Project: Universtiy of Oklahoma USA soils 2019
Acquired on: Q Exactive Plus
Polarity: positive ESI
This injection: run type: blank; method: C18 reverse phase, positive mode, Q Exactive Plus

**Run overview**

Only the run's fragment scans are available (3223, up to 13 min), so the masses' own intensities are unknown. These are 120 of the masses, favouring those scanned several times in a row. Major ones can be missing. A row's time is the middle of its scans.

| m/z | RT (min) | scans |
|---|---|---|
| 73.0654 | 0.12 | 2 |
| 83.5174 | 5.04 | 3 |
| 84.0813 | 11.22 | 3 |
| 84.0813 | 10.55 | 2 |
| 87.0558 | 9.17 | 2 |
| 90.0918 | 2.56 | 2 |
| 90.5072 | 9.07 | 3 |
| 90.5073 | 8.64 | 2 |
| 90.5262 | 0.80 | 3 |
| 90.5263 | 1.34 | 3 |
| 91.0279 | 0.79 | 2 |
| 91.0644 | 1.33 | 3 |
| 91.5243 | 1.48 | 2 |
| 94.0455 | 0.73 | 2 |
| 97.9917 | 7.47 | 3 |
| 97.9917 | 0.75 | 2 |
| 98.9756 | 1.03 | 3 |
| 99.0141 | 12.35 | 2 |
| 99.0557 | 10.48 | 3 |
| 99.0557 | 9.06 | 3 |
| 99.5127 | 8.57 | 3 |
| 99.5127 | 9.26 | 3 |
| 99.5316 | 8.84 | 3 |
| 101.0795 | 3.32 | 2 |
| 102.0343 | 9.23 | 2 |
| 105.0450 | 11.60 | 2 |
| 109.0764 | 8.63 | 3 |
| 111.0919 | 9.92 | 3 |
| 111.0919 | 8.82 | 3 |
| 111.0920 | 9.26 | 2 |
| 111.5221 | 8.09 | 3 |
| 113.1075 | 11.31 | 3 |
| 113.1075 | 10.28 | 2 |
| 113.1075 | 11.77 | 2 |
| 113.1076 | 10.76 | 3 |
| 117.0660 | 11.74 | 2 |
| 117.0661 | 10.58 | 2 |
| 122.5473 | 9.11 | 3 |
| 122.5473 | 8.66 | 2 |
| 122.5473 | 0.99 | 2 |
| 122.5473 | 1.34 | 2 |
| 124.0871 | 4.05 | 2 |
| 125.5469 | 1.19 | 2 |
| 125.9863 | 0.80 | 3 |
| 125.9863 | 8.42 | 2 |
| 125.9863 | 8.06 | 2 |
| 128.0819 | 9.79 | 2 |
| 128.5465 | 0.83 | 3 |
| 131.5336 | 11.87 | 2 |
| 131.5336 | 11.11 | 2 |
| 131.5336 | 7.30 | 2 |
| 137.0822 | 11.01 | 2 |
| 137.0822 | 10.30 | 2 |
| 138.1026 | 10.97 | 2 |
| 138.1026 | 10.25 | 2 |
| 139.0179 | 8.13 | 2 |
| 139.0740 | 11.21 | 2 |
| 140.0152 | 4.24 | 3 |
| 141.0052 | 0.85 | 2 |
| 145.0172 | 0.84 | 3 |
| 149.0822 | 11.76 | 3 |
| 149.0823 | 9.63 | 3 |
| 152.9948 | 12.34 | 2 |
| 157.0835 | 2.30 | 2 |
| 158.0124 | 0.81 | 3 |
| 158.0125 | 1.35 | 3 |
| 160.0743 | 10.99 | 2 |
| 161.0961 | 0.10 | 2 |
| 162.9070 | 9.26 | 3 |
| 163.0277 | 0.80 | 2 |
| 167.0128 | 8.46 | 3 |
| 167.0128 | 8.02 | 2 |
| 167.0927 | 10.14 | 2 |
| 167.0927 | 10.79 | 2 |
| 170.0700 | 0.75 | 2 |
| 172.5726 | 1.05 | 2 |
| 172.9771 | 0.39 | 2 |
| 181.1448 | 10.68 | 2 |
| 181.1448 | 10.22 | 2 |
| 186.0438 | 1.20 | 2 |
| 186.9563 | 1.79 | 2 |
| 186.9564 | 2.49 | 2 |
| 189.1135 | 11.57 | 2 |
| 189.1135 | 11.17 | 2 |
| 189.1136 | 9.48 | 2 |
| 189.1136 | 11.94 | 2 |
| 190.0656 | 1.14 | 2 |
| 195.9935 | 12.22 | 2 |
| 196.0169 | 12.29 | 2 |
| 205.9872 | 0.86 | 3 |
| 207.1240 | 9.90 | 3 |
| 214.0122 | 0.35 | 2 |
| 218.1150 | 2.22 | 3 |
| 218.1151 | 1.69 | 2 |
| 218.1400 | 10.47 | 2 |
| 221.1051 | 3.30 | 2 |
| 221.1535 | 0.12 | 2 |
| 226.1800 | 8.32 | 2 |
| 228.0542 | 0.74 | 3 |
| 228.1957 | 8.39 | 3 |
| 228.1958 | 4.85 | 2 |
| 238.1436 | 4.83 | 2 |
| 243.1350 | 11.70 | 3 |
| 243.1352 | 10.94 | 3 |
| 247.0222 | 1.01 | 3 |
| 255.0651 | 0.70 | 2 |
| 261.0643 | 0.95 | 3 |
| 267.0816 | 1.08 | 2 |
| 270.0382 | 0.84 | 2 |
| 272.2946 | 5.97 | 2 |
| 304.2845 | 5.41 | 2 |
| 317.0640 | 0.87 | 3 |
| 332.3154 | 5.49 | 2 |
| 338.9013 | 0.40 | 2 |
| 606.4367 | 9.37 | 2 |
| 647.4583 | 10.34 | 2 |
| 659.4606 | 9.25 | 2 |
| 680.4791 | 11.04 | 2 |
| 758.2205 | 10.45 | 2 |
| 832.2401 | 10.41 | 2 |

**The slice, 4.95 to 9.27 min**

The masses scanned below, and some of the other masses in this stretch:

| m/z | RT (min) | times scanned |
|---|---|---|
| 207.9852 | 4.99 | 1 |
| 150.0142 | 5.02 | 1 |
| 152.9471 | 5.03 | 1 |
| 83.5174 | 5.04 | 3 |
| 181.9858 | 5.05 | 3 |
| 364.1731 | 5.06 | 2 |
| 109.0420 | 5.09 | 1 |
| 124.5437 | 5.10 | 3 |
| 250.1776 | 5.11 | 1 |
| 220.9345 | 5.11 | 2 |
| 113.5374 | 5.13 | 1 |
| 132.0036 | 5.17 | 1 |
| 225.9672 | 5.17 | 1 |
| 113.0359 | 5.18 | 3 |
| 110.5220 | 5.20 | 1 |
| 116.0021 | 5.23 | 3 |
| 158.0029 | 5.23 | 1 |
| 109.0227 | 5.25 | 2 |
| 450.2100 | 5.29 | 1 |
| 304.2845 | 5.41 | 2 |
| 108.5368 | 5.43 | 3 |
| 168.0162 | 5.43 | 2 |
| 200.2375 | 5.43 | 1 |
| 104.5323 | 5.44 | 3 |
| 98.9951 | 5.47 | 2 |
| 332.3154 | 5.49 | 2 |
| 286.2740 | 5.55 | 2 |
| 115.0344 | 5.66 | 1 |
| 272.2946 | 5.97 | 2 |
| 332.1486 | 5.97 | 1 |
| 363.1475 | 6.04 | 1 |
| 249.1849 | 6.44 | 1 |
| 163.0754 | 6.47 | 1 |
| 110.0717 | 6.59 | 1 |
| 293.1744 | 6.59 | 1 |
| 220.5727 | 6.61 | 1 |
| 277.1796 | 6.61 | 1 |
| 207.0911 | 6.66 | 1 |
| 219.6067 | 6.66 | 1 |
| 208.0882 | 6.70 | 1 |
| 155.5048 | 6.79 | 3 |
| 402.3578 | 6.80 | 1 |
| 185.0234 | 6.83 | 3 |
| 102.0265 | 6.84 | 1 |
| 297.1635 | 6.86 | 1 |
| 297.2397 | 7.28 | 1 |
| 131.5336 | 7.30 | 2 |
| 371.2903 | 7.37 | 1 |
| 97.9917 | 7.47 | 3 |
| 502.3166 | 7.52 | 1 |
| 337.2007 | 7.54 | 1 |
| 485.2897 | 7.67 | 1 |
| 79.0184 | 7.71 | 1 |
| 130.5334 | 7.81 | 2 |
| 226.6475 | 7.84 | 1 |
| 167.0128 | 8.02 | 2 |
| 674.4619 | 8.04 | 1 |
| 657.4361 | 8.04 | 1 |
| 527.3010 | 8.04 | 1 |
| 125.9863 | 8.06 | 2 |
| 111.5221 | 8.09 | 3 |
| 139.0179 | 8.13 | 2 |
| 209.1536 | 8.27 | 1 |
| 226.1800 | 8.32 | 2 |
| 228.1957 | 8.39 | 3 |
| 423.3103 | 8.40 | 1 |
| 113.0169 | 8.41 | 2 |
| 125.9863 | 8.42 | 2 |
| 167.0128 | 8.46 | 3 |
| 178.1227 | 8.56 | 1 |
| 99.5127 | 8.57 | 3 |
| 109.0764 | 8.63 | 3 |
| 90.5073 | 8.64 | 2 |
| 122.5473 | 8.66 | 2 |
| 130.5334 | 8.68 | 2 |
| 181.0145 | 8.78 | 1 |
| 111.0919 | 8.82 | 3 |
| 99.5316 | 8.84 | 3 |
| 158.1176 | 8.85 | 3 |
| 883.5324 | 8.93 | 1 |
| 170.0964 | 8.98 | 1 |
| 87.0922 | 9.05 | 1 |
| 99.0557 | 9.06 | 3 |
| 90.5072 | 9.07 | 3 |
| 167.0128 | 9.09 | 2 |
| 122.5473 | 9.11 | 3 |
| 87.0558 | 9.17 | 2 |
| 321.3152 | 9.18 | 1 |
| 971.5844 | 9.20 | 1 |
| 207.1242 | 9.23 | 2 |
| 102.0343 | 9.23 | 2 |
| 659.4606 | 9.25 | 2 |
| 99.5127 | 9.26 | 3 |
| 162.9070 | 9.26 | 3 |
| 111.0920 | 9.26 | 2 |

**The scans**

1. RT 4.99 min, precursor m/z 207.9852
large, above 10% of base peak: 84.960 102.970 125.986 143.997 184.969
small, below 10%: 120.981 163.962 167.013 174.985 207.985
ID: Likely inorganic or metal-containing ion. (p = 0.80)

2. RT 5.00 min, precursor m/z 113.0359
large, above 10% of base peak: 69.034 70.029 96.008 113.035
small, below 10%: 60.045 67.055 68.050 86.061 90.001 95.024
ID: [M+H]+ of C4H4N2O2; best candidate, uncertain: Uracil, O=c1cc[nH]c(=O)[nH]1. (p = 0.52).
Candidates for C4H4N2O2 [M+H]+, with the chance of each: Uracil, O=c1cc[nH]c(=O)[nH]1: 0.52; not listed: 0.48
Fragment ions: 113.035 C4H5N2O2+ precursor; 96.008 C4H2NO2+; 95.024 C4H3N2O+; 70.029 C3H4NO+

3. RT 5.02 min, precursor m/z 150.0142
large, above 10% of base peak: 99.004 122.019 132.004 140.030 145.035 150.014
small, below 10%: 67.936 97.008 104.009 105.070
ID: Neutral losses: H2O to 132.004, CO to 122.019.

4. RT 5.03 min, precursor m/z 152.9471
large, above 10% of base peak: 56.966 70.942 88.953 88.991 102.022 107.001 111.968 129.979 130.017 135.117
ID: Not annotated.

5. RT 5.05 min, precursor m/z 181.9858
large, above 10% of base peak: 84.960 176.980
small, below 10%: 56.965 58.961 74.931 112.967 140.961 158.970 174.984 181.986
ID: Likely inorganic or metal-containing ion. (p = 0.80)

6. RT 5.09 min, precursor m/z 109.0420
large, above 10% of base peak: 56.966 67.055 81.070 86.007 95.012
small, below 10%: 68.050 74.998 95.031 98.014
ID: Unknown.

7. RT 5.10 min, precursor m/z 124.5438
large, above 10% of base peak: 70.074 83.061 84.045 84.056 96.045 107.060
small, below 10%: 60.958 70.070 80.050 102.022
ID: Not annotated.

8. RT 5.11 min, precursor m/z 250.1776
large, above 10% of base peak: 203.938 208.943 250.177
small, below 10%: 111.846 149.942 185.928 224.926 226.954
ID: Likely inorganic or metal-containing ion. (p = 0.80)

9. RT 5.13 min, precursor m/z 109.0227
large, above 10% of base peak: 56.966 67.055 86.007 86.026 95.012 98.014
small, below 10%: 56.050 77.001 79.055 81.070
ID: No annotation.

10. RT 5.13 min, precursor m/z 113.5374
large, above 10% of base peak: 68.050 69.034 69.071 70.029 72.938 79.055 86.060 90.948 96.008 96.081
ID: Not annotated.

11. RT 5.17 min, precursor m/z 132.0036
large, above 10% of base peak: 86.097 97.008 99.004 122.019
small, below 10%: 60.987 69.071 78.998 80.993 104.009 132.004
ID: Likely magnesium adduct ion: MgC4H5O2Na+. (p = 0.94)

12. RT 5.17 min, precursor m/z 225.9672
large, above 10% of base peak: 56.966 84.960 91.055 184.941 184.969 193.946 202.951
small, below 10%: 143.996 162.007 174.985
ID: Likely inorganic or metal-containing ion. (p = 0.80)

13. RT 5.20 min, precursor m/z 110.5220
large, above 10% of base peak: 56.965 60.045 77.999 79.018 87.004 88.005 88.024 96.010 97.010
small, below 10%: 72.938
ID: No annotation.

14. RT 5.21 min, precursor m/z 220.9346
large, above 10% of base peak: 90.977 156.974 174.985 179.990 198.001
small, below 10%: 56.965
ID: Likely inorganic or metal-containing ion. (p = 0.80)

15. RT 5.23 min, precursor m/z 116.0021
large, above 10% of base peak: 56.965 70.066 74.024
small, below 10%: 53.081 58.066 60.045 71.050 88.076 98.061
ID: Not annotated.

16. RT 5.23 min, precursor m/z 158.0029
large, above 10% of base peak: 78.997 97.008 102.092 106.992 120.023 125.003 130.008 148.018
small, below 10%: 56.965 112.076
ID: Neutral losses: CO to 130.008.

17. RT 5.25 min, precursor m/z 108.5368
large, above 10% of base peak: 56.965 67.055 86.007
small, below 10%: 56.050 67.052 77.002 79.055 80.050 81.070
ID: Unknown.

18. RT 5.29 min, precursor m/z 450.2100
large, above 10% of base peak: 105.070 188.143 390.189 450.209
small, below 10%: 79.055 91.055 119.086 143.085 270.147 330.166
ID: Neutral losses: C2H4O2 to 390.189. Small ions: 119.086 C9H11+, 105.070 C8H9+, 91.055 C7H7+. Ranked ion formulas (unconfirmed): C21H33NNaO8+, score 0.42.

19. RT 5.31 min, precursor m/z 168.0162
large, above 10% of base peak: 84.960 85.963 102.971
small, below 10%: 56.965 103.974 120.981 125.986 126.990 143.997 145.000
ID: Likely inorganic or metal-containing ion. (p = 0.80)

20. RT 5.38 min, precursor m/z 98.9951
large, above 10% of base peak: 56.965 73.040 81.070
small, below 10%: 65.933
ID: Likely inorganic or metal-containing ion. (p = 0.80)

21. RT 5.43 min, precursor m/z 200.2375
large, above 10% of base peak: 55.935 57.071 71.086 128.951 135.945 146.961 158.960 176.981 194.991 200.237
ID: Best ion formula, uncertain: C13H30N+. This spectrum alone may not be enough to confirm it. Some main peaks are unassigned, so the spectrum may be mixed.

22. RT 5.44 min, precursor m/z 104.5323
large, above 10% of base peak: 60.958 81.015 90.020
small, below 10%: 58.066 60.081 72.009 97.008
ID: No annotation.

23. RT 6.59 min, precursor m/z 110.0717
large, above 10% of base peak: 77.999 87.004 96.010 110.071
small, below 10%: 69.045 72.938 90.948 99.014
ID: Best ion formula, uncertain: C5H8N3+. A better scan would help confirm this. Some main peaks are unassigned, so the spectrum may be mixed.

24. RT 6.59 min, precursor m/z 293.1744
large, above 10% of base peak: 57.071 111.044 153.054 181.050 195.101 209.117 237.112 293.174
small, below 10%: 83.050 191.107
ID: Likely formula C17H24O4 ([M+H]+, ion C17H25O4+). (p = 0.82).
Fragment ions: 293.174 C17H25O4+ precursor; 237.112 C13H17O4+; 209.117 C12H17O3+; 195.101 C11H15O3+; 191.107 C12H15O2+; 181.050 C9H9O4+; 153.054 C8H9O3+; 111.044 C6H7O2+; 57.071 C4H9+

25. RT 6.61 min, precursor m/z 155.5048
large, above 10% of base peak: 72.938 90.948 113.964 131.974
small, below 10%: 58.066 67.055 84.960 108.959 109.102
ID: Likely inorganic or metal-containing ion. (p = 0.80)

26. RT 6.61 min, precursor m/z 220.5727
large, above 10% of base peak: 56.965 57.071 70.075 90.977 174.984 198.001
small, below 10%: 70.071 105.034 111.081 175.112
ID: Likely inorganic or metal-containing ion. (p = 0.80)

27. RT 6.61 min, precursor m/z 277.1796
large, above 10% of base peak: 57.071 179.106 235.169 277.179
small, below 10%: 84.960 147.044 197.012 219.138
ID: Tentatively (2,6-ditert-butyl-4-formylphenyl) acetate, CC(=O)Oc1c(C(C)(C)C)cc(C=O)cc1C(C)(C)C or a related isomer (C17H24O3, [M+H]+). (p = 0.51).
Candidates for C17H24O3 [M+H]+, with the chance of each: (2,6-ditert-butyl-4-formylphenyl) acetate, CC(=O)Oc1c(C(C)(C)C)cc(C=O)cc1C(C)(C)C: 0.38; (2,4-ditert-butyl-6-formylphenyl) acetate, CC(=O)Oc1c(C=O)cc(C(C)(C)C)cc1C(C)(C)C: 0.05; (3,6-ditert-butyl-2-formylphenyl) acetate, CC(=O)Oc1c(C(C)(C)C)ccc(C(C)(C)C)c1C=O: 0.03; CC(=O)OC=C1C=C(C(C)(C)C)C(=O)C(C(C)(C)C)=C1: 0.03; not listed: 0.51
Fragment ions: 277.179 C17H25O3+ precursor; 235.169 C15H23O2+; 219.138 C14H19O2+; 179.106 C11H15O2+; 57.071 C4H9+

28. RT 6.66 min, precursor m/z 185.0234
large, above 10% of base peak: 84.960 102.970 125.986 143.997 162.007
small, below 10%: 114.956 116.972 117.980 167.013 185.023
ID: Likely calcium adduct ion: CaC5H9N2O3+. (p = 0.93)

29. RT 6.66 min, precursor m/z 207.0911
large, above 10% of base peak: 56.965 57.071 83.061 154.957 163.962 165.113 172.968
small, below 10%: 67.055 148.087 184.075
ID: Small ions: 83.061 C4H7N2+, 67.055 C5H7+, 57.071 C4H9+.

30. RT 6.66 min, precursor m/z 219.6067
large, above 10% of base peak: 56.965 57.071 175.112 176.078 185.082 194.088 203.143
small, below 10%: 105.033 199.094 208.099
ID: Unknown.

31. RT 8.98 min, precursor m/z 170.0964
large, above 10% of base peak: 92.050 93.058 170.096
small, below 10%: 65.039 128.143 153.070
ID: Ion formula C12H12N+; adduct and structure open. (p = 1.00). Likely class: Benzene and substituted derivatives.
Fragment ions: 170.096 C12H12N+ precursor; 153.070 C12H9+; 93.058 C6H7N+•; 92.050 C6H6N+; 65.039 C5H5+

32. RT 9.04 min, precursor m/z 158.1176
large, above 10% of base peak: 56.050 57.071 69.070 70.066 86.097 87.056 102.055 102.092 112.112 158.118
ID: Likely formula C8H15NO2 ([M+H]+, ion C8H16NO2+). (p = 0.86).
Candidates for C8H15NO2 [M+H]+, with the chance of each: 2-(ethenylamino)-4-methylpentanoic acid, C=CNC(CC(C)C)C(=O)O: 0.13; 2-methyl-4-(2-methylpropyl)-1,3-oxazolidin-5-one, CC(C)CC1NC(C)OC1=O: 0.04; not listed: 0.83
Fragment ions: 158.118 C8H16NO2+ precursor; 112.112 C7H14N+; 102.092 C5H12NO+; 102.055 C4H8NO2+; 86.097 C5H12N+; 70.066 C4H8N+; 69.070 C5H9+; 57.071 C4H9+; 56.050 C3H6N+

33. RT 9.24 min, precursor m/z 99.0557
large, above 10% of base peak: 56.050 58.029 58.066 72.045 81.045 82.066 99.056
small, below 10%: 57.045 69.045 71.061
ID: Ion formula C4H7N2O+; adduct and structure open. (p = 1.00).
Fragment ions: 99.056 C4H7N2O+ precursor; 81.045 C4H5N2+; 72.045 C3H6NO+; 71.061 C3H7N2+; 69.045 C3H5N2+; 58.029 C2H4NO+; 57.045 C2H5N2+; 56.050 C3H6N+

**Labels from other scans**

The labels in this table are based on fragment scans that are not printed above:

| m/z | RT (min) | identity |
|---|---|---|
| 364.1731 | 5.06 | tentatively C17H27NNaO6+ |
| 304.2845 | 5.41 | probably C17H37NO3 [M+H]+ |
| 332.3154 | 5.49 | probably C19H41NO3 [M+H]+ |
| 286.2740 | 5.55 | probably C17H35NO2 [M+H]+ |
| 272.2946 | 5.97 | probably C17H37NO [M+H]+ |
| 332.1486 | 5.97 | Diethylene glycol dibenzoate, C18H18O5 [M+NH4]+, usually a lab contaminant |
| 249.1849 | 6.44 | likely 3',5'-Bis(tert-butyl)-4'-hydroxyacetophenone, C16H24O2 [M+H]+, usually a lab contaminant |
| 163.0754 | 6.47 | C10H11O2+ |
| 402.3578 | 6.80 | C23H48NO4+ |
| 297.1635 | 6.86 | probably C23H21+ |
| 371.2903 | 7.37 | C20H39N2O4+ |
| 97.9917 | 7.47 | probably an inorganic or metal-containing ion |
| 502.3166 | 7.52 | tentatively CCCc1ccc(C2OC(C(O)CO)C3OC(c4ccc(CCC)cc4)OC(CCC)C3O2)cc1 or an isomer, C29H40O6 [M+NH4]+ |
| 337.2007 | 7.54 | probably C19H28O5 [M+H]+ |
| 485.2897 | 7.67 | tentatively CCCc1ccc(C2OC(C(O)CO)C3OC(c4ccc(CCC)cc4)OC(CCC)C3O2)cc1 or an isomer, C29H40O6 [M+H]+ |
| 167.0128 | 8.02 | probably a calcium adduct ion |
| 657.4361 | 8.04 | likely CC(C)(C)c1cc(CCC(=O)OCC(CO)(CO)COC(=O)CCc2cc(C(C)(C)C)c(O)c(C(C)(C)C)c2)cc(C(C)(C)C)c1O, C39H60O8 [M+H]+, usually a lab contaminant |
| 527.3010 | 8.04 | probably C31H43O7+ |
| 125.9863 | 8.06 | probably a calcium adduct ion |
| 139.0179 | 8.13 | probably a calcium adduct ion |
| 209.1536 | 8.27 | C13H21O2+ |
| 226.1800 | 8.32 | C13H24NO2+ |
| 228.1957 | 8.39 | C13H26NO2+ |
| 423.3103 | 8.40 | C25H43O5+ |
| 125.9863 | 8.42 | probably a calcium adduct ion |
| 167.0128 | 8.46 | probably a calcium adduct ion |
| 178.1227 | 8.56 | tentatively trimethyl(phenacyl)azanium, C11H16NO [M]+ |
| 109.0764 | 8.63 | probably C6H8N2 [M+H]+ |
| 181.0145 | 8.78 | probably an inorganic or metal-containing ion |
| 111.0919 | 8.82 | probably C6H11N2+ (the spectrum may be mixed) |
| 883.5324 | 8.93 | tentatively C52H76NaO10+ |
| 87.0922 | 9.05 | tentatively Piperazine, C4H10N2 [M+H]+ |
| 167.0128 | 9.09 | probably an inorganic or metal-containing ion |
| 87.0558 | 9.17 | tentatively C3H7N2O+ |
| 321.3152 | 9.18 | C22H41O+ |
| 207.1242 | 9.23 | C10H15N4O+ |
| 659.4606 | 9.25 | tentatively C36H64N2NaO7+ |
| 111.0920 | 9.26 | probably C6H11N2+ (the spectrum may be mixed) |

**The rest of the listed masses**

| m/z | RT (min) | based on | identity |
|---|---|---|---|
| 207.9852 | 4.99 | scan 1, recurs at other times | probably an inorganic or metal-containing ion (perhaps background, or a peak's tail) |
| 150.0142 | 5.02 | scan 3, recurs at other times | unlabelled (perhaps background, or a peak's tail) |
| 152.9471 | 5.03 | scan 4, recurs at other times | unlabelled (perhaps background, or a peak's tail) |
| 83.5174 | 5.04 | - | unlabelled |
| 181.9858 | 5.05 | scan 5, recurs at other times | probably an inorganic or metal-containing ion (perhaps background, or a peak's tail) |
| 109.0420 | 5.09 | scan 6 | unlabelled |
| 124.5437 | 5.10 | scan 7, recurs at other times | unlabelled (perhaps background, or a peak's tail) |
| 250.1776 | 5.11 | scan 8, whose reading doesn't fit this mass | unlabelled |
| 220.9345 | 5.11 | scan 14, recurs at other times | probably an inorganic or metal-containing ion (perhaps background, or a peak's tail) |
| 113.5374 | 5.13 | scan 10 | unlabelled |
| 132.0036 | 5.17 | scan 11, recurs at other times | probably a magnesium adduct ion (perhaps background, or a peak's tail) |
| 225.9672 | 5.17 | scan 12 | probably an inorganic or metal-containing ion |
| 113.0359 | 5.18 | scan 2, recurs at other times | tentatively Uracil, C4H4N2O2 [M+H]+ (perhaps background, or a peak's tail) |
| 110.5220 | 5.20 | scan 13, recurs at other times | unlabelled (perhaps background, or a peak's tail) |
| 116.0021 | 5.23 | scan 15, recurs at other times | unlabelled (perhaps background, or a peak's tail) |
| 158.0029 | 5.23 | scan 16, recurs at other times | unlabelled (perhaps background, or a peak's tail) |
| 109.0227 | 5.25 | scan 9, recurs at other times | unlabelled (perhaps background, or a peak's tail) |
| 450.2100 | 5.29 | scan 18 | unlabelled |
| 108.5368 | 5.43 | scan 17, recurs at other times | unlabelled (perhaps background, or a peak's tail) |
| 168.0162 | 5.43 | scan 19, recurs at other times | probably an inorganic or metal-containing ion (perhaps background, or a peak's tail) |
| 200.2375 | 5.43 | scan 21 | tentatively C13H30N+ (the spectrum may be mixed) |
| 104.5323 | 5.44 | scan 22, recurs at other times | unlabelled (perhaps background, or a peak's tail) |
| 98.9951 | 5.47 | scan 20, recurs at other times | probably an inorganic or metal-containing ion (perhaps background, or a peak's tail) |
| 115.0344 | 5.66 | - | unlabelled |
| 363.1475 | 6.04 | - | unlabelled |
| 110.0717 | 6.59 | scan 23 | tentatively C5H8N3+ (the spectrum may be mixed) |
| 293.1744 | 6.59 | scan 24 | probably C17H24O4 [M+H]+ |
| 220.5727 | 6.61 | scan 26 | probably an inorganic or metal-containing ion |
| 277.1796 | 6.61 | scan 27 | tentatively (2,6-ditert-butyl-4-formylphenyl) acetate or an isomer, C17H24O3 [M+H]+, usually a lab contaminant |
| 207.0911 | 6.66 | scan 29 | unlabelled |
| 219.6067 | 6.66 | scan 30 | unlabelled |
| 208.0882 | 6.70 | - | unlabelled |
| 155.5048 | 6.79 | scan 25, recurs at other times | probably an inorganic or metal-containing ion (perhaps background, or a peak's tail) |
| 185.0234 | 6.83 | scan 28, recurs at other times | probably a calcium adduct ion (perhaps background, or a peak's tail) |
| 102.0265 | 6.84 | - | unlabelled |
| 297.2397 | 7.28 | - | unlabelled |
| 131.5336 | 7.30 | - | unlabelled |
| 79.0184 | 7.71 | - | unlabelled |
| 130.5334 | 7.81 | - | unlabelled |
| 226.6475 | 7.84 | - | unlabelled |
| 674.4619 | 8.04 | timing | probably [M+NH4]+ of the molecule that gives 657.4361 (C39H60O8), usually a lab contaminant |
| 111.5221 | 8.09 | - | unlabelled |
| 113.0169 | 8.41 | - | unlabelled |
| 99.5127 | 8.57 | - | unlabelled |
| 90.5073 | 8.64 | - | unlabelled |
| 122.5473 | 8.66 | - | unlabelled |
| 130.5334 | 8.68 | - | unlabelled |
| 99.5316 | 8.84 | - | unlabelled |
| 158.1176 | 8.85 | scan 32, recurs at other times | probably C8H15NO2 [M+H]+ (perhaps background, or a peak's tail) |
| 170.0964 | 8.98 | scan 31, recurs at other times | C12H12N+ (perhaps background, or a peak's tail) |
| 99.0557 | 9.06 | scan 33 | C4H7N2O+ |
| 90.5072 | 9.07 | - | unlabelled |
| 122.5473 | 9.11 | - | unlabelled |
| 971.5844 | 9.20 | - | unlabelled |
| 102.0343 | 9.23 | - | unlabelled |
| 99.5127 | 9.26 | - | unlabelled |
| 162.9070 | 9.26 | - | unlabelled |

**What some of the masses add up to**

- At 8.04 min, 2 masses probably come from one molecule, likely CC(C)(C)c1cc(CCC(=O)OCC(CO)(CO)COC(=O)CCc2cc(C(C)(C)C)c(O)c(C(C)(C)C)c2)cc(C(C)(C)C)c1O (C39H60O8), usually a lab contaminant: 657.4361 [M+H]+ and 674.4619 [M+NH4]+.